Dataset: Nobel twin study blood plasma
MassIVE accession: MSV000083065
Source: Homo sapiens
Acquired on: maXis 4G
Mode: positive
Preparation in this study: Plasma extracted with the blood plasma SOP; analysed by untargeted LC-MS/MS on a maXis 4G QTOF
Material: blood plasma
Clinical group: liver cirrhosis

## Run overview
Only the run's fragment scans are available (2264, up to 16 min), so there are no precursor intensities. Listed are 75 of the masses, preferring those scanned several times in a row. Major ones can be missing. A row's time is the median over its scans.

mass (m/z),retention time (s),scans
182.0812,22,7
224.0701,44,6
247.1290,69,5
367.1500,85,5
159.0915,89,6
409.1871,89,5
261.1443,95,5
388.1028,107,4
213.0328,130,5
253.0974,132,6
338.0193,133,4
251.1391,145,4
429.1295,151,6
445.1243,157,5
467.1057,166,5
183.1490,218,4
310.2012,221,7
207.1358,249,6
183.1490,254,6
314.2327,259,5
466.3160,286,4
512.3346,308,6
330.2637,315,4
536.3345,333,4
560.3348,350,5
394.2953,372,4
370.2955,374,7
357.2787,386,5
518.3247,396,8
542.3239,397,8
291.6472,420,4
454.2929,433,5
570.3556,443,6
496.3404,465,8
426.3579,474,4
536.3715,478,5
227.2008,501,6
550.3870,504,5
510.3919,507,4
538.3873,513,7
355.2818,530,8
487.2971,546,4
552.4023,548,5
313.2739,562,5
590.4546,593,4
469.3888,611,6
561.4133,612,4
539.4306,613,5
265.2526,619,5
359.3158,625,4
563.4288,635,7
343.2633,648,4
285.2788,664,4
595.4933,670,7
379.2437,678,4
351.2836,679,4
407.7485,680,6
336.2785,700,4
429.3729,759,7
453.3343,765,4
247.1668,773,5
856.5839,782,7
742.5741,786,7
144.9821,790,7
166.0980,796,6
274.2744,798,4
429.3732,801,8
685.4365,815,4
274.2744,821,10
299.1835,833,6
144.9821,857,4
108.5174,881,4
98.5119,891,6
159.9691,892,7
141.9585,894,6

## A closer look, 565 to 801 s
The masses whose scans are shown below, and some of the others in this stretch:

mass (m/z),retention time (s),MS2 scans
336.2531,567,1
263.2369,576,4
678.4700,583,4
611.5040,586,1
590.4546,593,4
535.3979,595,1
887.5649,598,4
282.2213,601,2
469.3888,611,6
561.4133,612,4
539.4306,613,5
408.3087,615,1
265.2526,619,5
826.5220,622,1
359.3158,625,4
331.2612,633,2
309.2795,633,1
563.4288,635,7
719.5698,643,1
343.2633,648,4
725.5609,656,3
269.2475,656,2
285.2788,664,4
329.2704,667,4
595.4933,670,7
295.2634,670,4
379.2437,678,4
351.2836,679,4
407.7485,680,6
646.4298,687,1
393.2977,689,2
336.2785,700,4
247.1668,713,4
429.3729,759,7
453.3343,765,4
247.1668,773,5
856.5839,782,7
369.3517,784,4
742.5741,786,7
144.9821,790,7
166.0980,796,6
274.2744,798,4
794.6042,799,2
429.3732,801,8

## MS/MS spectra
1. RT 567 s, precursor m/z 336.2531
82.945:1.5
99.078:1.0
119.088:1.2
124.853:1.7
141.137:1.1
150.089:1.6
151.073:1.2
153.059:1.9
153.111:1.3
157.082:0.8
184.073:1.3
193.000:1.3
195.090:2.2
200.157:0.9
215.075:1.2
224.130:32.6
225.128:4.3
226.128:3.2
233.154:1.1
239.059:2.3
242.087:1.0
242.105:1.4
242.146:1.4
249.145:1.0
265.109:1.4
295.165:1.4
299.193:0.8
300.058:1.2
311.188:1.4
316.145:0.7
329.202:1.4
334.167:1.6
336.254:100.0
Ion formula C20H34NO3+; adduct and structure open.

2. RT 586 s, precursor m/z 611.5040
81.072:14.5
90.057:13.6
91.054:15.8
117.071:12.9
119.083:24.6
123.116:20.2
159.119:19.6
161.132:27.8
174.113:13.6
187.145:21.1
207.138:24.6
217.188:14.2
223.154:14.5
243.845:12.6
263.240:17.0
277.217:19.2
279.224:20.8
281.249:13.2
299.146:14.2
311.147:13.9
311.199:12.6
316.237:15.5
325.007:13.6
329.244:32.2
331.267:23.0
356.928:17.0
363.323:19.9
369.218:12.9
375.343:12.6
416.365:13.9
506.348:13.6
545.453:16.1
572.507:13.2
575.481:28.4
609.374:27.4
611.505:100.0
Tentative composition C40H67O4+.

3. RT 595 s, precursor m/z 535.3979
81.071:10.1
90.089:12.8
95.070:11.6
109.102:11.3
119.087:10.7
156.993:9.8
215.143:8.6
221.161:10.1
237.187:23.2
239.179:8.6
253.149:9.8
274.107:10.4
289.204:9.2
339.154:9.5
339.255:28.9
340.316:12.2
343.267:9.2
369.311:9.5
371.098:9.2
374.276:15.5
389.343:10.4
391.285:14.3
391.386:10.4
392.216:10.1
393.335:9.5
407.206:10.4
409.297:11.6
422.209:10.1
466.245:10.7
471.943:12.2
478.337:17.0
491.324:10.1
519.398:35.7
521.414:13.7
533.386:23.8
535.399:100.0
Tentative composition C32H55O6+. A better scan would help confirm this.

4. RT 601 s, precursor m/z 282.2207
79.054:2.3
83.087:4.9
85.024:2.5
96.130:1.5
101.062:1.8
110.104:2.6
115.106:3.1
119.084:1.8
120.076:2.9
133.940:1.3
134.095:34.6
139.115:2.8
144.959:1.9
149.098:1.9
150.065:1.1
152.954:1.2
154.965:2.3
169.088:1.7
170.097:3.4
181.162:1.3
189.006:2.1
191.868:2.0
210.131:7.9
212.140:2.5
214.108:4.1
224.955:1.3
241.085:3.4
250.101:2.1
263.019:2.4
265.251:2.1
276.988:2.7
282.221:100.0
Tentative composition C20H28N+. A better scan would help confirm this.
Peak formulas, by exact mass: 282.221 C20H28N+ (precursor); 170.097 C12H12N+ loss of C8H16; 134.095 C9H12N+ loss of C11H16; 79.054 C6H7+
Candidates for C20H27N [M+H]+, with the chance of each: N-phenyl-4-(2,4,4-trimethylpentan-2-yl)aniline, CC(C)(C)CC(C)(C)c1ccc(Nc2ccccc2)cc1: 18%; DBDPA, CC(C)(C)c1ccc(Nc2ccc(C(C)(C)C)cc2)cc1: 12%; other: 70%

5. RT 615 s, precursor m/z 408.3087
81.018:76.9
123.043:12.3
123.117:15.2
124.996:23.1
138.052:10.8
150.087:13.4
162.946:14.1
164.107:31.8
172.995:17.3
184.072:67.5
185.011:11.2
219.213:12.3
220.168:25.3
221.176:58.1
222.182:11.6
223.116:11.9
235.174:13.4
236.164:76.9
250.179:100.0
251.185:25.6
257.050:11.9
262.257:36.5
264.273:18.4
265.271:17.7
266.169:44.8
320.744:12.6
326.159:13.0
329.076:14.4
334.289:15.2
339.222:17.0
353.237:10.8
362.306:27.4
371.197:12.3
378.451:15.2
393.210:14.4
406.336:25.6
Low-mass fragments fit 164.107 C10H14NO+, 123.117 C9H15+.

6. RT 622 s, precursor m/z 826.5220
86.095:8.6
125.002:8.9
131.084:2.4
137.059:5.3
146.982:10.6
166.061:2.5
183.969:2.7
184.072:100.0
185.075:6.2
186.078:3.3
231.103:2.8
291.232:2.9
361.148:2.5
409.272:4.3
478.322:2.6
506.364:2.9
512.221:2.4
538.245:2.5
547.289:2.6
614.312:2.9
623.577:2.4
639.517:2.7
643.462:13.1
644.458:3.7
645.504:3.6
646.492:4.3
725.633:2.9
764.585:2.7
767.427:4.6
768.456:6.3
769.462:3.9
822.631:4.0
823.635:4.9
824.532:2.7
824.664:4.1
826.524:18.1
Likely formula C44H76NO11P ([M+H]+, ion C44H77NO11P+). Class: Glycerophospholipids.
Peak formulas, by exact mass: 826.524 C44H77NO11P+ (precursor); 184.072 C5H15NO4P+; 137.059 C8H9O2+; 86.095 C5H12N+

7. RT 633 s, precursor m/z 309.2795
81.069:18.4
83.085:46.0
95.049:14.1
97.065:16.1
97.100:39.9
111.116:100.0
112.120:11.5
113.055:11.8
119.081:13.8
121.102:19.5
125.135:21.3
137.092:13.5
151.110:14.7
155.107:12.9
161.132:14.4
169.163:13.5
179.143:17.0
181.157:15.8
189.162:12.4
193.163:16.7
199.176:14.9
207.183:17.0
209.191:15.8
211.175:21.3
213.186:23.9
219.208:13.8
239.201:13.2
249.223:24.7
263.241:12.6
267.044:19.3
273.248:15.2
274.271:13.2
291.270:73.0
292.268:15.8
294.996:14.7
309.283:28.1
Ion formula C20H37O2+; adduct and structure open.

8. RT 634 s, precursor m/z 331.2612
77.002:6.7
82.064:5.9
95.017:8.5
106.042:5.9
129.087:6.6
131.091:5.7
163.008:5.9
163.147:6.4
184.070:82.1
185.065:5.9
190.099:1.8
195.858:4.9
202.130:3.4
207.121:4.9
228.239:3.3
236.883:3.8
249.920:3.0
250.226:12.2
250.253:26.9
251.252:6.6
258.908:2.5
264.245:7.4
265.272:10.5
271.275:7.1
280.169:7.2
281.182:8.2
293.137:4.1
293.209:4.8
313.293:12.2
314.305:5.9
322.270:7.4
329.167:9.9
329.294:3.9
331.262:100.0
Low-mass fragments fit 163.147 C12H19+, 82.064 C5H8N+.

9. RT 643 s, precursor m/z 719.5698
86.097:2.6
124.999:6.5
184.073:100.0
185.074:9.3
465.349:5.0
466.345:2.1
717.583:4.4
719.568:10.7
Likely formula C39H79N2O7P ([M+H]+, ion C39H80N2O7P+). A better scan would help confirm this.
Peak formulas, by exact mass: 719.568 C39H80N2O7P+ (precursor); 184.073 C5H15NO4P+

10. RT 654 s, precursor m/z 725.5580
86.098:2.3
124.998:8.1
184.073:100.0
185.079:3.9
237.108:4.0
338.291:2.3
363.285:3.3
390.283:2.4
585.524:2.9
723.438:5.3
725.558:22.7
Likely the lipid SM 36:4;O2 (C41H77N2O6P, [M+H]+).
Peak formulas, by exact mass: 725.558 C41H78N2O6P+ (precursor); 184.073 C5H15NO4P+; 124.998 C4HN2O3+

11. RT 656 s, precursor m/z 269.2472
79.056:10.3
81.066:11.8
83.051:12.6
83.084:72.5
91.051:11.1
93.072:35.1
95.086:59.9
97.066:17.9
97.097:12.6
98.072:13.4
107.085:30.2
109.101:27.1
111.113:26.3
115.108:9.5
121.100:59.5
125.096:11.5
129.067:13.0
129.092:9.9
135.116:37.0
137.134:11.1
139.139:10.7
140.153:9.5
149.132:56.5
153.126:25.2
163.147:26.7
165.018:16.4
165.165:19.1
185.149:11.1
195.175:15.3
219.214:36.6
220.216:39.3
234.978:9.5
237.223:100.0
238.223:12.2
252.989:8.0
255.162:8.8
Ion formula C17H33O2+; adduct and structure open. A better scan would help confirm this.

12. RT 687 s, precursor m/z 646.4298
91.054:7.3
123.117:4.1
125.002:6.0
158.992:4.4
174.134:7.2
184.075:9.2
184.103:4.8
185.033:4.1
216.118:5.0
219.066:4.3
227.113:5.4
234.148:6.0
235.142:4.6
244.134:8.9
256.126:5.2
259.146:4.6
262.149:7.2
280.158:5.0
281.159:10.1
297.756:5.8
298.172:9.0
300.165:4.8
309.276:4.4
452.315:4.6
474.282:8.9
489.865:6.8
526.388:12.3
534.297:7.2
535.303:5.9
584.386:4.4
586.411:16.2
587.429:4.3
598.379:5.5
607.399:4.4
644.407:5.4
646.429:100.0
Low-mass fragments fit 123.117 C9H15+, 91.054 C7H7+.

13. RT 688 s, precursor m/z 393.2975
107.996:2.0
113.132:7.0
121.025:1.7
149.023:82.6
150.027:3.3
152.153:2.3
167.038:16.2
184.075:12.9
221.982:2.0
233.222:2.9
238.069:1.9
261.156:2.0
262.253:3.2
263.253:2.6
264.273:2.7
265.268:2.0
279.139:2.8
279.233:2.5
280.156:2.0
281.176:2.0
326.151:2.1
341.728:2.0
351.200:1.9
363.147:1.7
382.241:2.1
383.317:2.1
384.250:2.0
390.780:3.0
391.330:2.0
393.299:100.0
Tentative composition C22H42NaO4+. A better scan would help confirm this.

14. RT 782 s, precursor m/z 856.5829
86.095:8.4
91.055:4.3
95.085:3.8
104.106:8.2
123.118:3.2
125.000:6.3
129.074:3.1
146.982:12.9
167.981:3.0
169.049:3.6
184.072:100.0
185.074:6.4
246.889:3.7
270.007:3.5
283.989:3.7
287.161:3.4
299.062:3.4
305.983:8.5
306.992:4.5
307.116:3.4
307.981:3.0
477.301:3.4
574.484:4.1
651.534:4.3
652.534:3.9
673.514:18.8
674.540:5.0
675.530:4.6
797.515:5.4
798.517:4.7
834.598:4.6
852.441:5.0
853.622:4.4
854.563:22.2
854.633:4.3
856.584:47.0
Tentative composition C50H83NO8P+. Class: Glycerophospholipids.
Peak formulas, by exact mass: 856.584 C50H83NO8P+ (precursor); 675.530 C38H76O7P+ loss of C12H7NO; 673.514 C38H74O7P+ loss of C12H9NO; 574.484 C36H64NO4+; 184.072 C5H15NO4P+; 125.000 C2H6O4P+; 91.055 C7H7+

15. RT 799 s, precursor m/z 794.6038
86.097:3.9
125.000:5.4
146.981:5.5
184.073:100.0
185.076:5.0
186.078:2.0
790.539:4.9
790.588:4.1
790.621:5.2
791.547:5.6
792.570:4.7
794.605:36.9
Likely formula C46H84NO7P ([M+H]+, ion C46H85NO7P+). Class: Glycerophospholipids. A better scan would help confirm this.
Peak formulas, by exact mass: 794.605 C46H85NO7P+ (precursor); 184.073 C5H15NO4P+; 125.000 C2H6O4P+

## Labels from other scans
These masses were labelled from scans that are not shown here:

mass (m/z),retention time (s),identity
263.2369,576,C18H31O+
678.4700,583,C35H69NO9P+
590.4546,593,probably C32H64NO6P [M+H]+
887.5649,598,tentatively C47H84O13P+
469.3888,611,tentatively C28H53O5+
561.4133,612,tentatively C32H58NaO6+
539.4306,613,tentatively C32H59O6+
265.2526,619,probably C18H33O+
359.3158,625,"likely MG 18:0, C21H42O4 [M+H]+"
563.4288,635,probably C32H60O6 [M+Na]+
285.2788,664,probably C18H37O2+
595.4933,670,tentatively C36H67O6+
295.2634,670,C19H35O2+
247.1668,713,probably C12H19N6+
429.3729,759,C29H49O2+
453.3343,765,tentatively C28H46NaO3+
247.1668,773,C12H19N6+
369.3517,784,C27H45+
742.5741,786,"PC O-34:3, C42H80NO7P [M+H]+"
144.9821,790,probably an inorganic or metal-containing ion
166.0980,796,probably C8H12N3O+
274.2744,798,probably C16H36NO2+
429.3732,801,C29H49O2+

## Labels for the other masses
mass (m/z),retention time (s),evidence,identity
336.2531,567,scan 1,probably C20H34NO3+
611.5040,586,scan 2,tentatively C40H67O4+
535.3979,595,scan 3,tentatively C32H55O6+
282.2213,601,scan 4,tentatively C20H28N+
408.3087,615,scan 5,unknown
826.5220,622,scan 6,probably C44H76NO11P [M+H]+
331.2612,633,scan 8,unknown
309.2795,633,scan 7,probably C20H37O2+
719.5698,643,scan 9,probably C39H79N2O7P [M+H]+
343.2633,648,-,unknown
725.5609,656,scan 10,"likely SM 36:4;O2, C41H77N2O6P [M+H]+"
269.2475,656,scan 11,probably C17H33O2+
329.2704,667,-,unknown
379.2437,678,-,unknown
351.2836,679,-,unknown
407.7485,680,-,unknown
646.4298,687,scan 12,unknown
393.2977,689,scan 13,tentatively C22H42NaO4+
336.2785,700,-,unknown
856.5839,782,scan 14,tentatively C50H83NO8P+
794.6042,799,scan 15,probably C46H84NO7P [M+H]+